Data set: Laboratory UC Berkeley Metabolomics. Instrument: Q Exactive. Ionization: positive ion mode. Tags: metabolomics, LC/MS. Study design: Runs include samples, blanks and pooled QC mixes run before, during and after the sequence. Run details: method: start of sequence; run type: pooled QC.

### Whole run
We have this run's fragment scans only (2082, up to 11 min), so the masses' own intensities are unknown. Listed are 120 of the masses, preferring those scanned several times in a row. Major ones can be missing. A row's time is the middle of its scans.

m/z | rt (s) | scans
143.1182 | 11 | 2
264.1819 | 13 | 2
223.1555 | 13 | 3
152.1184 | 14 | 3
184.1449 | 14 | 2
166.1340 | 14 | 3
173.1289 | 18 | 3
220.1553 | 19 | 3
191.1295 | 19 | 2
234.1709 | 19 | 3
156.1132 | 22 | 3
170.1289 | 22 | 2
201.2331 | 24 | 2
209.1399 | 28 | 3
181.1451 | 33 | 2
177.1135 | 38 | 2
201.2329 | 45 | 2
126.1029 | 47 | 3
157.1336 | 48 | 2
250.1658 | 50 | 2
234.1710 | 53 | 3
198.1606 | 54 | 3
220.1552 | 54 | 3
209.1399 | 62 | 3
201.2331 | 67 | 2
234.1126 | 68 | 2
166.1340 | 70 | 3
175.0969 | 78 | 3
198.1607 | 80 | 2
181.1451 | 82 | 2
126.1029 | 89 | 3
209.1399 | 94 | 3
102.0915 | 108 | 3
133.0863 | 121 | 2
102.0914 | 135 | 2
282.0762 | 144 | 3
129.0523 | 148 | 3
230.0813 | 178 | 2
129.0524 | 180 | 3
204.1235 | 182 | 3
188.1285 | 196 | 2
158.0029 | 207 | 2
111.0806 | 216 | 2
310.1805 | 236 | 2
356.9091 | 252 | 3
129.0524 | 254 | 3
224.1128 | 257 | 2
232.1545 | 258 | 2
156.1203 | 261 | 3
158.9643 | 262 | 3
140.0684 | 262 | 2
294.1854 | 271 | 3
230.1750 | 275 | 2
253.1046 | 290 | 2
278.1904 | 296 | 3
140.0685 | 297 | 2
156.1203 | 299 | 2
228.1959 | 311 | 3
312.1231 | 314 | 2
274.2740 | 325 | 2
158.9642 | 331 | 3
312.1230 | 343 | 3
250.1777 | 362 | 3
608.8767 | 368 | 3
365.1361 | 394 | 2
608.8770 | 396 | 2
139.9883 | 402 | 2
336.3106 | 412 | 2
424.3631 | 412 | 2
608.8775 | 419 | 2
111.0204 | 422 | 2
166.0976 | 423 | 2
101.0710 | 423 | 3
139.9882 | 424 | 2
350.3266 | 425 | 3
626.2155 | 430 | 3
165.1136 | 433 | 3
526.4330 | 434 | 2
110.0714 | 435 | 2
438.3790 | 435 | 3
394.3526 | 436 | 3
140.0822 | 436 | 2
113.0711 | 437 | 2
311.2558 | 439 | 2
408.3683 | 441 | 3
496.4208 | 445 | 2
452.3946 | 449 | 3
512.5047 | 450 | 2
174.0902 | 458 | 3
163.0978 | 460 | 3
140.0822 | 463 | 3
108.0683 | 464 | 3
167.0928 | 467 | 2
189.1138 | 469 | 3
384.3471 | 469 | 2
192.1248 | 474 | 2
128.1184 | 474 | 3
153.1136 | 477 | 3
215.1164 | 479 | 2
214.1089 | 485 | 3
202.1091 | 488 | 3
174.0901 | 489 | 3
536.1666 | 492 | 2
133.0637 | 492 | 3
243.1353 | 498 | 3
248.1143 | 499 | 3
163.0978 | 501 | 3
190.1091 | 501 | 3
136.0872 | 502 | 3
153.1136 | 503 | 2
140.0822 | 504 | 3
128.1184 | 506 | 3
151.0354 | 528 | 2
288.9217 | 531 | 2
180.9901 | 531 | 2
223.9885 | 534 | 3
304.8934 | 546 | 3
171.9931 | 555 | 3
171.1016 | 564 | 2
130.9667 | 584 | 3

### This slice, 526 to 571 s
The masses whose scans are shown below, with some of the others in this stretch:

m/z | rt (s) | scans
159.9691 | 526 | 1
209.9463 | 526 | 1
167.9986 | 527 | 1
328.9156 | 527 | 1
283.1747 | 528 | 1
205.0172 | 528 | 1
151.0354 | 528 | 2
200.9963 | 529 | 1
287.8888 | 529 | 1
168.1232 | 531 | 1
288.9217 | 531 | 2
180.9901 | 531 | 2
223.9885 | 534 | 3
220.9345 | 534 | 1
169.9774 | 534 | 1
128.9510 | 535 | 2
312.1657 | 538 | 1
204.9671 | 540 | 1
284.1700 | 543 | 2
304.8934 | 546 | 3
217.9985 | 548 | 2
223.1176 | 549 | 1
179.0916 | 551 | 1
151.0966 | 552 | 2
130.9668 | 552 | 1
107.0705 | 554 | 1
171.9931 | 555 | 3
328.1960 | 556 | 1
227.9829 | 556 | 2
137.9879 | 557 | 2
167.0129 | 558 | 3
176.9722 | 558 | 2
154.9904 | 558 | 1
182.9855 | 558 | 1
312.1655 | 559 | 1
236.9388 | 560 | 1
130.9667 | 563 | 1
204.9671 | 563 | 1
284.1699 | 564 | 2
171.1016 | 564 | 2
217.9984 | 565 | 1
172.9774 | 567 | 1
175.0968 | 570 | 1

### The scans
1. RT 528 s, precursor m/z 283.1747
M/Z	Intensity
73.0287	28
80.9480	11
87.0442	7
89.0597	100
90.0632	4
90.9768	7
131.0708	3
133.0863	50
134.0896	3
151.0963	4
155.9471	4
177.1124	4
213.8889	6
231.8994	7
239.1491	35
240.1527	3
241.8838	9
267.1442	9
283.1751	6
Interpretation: Likely Hexaethylene glycol, OCCOCCOCCOCCOCCOCCO (C12H26O7, [M+H]+).
Peak assignments:
  73.0287 C3H5O2+
  87.0442 C4H7O2+
  89.0597 C4H9O2+ (*CCOCCO)
  133.0863 C6H13O3+ (*CCOCCOCCO)
  239.1491 C10H23O6+ (loss of C2H4O)
  267.1442 C11H23O7+ (loss of CH4)
  283.1751 C12H27O7+ precursor
Structure candidates for C12H26O7 [M+H]+, most likely first:
  Hexaethylene glycol, OCCOCCOCCOCCOCCOCCO (0.86)
  not listed (0.14)

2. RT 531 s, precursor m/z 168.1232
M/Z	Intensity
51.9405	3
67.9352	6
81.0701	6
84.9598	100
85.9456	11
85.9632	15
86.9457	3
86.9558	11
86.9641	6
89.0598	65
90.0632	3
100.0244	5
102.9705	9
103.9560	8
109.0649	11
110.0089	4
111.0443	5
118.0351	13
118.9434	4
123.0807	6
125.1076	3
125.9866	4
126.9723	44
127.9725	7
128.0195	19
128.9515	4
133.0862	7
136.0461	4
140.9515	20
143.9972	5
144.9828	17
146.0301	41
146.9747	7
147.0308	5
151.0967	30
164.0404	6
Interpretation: Composition C6H18NO4+; not identified further. Some main peaks are unassigned, so the spectrum may be mixed.

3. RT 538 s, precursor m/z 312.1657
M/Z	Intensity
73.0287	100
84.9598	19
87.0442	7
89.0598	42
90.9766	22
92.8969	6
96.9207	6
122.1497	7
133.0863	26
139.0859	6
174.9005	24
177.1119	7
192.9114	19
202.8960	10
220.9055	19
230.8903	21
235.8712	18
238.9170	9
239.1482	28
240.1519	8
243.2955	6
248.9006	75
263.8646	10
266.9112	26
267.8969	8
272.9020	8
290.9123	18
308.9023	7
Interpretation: Small ions: 133.0863 C6H13O3+, 89.0598 C4H9O2+, 87.0442 C4H7O2+, 73.0287 C3H5O2+. Commonly read as 133.0863 (polyethylene glycol unit), 89.0598 (polyethylene glycol unit), though other structures fit. No formula scored well. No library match.

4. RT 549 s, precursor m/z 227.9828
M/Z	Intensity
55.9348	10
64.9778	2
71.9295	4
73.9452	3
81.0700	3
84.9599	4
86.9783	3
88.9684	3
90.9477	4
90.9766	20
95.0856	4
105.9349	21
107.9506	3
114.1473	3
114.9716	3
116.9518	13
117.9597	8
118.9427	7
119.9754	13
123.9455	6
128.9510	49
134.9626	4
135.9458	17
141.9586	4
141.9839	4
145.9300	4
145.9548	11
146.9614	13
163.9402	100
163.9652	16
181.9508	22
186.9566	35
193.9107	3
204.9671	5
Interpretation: Reads as inorganic or metal-containing ion.

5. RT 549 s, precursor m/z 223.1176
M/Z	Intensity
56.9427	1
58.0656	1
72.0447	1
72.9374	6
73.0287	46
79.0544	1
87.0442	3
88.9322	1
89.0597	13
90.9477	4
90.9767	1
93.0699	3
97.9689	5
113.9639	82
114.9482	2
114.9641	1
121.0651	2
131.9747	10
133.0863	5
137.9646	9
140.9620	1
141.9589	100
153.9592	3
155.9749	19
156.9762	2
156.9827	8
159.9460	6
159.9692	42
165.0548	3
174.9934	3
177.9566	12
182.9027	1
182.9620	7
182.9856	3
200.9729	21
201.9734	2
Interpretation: Best ion formula, uncertain: C9H19O6+. Some main peaks are unassigned, so the spectrum may be mixed.

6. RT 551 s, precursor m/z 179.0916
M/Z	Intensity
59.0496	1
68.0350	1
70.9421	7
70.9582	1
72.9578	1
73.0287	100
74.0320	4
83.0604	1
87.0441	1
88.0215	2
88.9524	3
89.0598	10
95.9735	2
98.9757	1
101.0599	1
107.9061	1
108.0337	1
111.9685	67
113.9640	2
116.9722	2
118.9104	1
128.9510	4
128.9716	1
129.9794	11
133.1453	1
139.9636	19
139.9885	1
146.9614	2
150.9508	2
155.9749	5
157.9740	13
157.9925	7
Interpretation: C7H15O5+; most likely C7H14O5 as [M+H]+. No structure assigned. Some main peaks are unassigned, so the spectrum may be mixed.

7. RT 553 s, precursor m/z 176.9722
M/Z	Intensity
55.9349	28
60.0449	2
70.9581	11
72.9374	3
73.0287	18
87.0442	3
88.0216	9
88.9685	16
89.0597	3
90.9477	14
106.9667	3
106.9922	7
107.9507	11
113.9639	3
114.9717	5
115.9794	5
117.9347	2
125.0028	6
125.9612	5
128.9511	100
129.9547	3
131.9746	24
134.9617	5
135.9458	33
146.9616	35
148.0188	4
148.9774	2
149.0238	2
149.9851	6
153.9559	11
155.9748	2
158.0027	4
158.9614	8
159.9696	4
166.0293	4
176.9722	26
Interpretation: Reads as inorganic or metal-containing ion.

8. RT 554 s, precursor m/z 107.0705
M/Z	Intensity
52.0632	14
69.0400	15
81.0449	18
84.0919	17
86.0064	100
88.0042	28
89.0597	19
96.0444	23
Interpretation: Best ion formula, uncertain: C4H11O3+. Some main peaks are unassigned, so the spectrum may be mixed.

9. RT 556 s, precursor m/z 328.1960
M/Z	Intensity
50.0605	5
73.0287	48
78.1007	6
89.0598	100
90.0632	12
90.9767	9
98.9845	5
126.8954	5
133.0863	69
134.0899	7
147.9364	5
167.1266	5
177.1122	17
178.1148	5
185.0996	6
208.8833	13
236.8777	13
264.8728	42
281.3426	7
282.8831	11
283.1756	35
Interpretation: Losses from the precursor: CH3NO to 283.1756. Small ions: 133.0863 C6H13O3+, 89.0598 C4H9O2+, 73.0287 C3H5O2+. Commonly read as 133.0863 (polyethylene glycol unit), 89.0598 (polyethylene glycol unit), though other structures fit. Candidate ion formulas, none certain: C13H30NO8+, score 0.20. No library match.

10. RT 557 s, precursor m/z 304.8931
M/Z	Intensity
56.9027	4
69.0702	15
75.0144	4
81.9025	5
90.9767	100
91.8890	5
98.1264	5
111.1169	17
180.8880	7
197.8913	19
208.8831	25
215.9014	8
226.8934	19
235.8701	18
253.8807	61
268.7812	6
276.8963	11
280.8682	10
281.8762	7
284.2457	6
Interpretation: Reads as inorganic or metal-containing ion.

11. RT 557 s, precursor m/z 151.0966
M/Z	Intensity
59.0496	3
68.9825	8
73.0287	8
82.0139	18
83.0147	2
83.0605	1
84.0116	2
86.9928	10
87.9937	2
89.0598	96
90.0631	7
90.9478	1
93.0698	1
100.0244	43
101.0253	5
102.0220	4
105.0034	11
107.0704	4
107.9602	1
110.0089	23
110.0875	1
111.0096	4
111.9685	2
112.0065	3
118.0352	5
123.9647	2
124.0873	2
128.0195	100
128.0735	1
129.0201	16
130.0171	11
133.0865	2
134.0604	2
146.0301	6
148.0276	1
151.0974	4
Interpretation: Composition C6H15O4+; not identified further. Some main peaks are unassigned, so the spectrum may be mixed.

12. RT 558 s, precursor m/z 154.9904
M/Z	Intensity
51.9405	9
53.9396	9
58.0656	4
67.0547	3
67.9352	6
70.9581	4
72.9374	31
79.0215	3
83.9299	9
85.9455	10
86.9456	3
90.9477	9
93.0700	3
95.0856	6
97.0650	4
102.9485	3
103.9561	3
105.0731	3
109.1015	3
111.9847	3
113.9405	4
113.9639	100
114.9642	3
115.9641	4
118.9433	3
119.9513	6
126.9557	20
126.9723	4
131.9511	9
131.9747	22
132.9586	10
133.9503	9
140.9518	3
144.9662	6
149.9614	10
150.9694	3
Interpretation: Reads as inorganic or metal-containing ion.

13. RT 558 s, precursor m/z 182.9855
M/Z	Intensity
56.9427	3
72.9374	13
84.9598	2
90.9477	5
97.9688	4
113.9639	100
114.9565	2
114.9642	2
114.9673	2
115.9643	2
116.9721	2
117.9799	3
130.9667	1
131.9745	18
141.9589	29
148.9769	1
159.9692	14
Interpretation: Reads as inorganic or metal-containing ion.

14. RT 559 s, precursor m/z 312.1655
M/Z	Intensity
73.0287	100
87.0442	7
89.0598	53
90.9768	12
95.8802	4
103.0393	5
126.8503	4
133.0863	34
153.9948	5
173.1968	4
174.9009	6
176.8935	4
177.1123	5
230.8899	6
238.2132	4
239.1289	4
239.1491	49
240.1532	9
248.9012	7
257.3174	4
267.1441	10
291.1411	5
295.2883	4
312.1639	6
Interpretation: C12H26NO8+; most likely C12H22O8 as [M+NH4]+. No structure assigned.
Peak assignments:
  73.0287 C3H5O2+
  87.0442 C4H7O2+
  89.0598 C4H9O2+
  103.0393 C4H7O3+
  133.0863 C6H13O3+
  177.1123 C8H17O4+
  239.1491 C10H23O6+ (loss of C2H3NO2)
  267.1441 C11H23O7+ (loss of CH3NO)
  312.1639 C12H26NO8+ precursor
Structure candidates for C12H22O8 [M+NH4]+, most likely first:
  O=COCCOCCOCCOCCOCCOC=O (in silico) (0.18)
  not listed (0.82)

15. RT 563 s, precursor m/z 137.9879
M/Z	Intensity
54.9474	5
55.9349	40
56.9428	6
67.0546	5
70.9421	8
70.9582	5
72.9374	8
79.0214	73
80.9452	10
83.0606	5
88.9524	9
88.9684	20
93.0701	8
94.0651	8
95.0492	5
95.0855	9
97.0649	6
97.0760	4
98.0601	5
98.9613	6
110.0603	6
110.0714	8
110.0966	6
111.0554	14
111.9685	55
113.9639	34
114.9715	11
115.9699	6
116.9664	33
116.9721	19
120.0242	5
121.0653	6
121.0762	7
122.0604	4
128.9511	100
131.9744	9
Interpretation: Reads as inorganic or metal-containing ion.

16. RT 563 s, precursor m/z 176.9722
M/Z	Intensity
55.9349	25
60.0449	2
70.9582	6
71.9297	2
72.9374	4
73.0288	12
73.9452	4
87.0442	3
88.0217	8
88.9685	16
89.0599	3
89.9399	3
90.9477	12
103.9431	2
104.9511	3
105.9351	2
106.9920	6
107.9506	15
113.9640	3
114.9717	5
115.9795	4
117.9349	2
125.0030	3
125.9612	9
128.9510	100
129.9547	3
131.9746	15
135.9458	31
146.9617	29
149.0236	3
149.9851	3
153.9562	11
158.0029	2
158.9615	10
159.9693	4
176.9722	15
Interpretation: Reads as inorganic or metal-containing ion.

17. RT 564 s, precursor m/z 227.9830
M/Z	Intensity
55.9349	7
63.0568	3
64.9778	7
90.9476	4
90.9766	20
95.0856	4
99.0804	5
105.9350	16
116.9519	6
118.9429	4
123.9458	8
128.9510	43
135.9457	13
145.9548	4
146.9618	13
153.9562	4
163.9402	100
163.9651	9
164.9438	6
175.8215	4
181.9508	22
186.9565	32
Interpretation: Reads as inorganic or metal-containing ion.

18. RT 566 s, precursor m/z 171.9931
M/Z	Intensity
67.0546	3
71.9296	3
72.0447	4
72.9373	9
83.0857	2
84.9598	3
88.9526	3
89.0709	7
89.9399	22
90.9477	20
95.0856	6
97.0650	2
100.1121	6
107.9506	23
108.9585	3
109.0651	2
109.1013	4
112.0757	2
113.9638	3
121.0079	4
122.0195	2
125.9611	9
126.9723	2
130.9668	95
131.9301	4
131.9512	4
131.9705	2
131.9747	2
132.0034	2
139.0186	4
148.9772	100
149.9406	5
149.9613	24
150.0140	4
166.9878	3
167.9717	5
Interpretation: Reads as inorganic or metal-containing ion.

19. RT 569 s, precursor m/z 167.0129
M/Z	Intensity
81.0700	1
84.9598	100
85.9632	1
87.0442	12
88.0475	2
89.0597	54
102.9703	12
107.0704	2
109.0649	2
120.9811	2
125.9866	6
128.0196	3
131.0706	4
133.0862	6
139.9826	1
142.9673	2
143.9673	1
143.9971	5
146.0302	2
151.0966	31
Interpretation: Reads as inorganic or metal-containing ion.

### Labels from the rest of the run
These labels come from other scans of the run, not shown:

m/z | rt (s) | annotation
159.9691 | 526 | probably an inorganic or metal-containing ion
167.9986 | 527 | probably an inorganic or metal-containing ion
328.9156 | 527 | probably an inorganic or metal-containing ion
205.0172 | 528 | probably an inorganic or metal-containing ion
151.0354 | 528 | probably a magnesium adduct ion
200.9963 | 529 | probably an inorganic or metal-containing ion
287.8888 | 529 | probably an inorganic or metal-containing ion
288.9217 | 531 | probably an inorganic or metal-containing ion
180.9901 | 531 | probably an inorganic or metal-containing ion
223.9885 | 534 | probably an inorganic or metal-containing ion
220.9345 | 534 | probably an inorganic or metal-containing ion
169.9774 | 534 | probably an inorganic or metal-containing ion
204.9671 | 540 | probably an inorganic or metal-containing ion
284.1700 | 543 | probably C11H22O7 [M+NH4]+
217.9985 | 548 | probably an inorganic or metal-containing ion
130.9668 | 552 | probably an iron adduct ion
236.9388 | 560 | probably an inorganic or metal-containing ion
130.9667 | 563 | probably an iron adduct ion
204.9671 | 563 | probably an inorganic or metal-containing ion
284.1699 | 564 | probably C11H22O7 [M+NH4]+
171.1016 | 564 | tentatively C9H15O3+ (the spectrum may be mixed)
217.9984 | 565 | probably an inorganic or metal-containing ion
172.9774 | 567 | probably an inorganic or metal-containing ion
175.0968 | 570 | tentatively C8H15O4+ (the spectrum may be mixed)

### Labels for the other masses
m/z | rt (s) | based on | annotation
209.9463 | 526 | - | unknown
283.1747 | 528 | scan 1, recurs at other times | likely Hexaethylene glycol, C12H26O7 [M+H]+, usually a lab contaminant (perhaps background, or a peak's tail)
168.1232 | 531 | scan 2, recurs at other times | probably C6H18NO4+ (the spectrum may be mixed) (perhaps background, or a peak's tail)
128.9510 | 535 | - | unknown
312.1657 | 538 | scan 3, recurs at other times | unknown (perhaps background, or a peak's tail)
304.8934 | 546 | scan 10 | probably an inorganic or metal-containing ion
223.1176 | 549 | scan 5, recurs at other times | tentatively C9H19O6+ (the spectrum may be mixed) (perhaps background, or a peak's tail)
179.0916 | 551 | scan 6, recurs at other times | probably C7H14O5 [M+H]+ (the spectrum may be mixed) (perhaps background, or a peak's tail)
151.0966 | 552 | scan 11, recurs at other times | probably C6H15O4+ (the spectrum may be mixed) (perhaps background, or a peak's tail)
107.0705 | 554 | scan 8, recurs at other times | tentatively C4H11O3+ (the spectrum may be mixed) (perhaps background, or a peak's tail)
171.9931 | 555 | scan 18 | probably an inorganic or metal-containing ion
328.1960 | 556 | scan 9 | unknown
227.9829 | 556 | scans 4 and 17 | probably an inorganic or metal-containing ion
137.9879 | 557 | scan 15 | probably an inorganic or metal-containing ion
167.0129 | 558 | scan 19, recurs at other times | probably an inorganic or metal-containing ion (perhaps background, or a peak's tail)
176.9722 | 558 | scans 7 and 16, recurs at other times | probably an inorganic or metal-containing ion (perhaps background, or a peak's tail)
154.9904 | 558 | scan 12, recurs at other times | probably an inorganic or metal-containing ion (perhaps background, or a peak's tail)
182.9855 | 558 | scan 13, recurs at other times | probably an inorganic or metal-containing ion (perhaps background, or a peak's tail)
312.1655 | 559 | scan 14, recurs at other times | probably C12H22O8 [M+NH4]+ (perhaps background, or a peak's tail)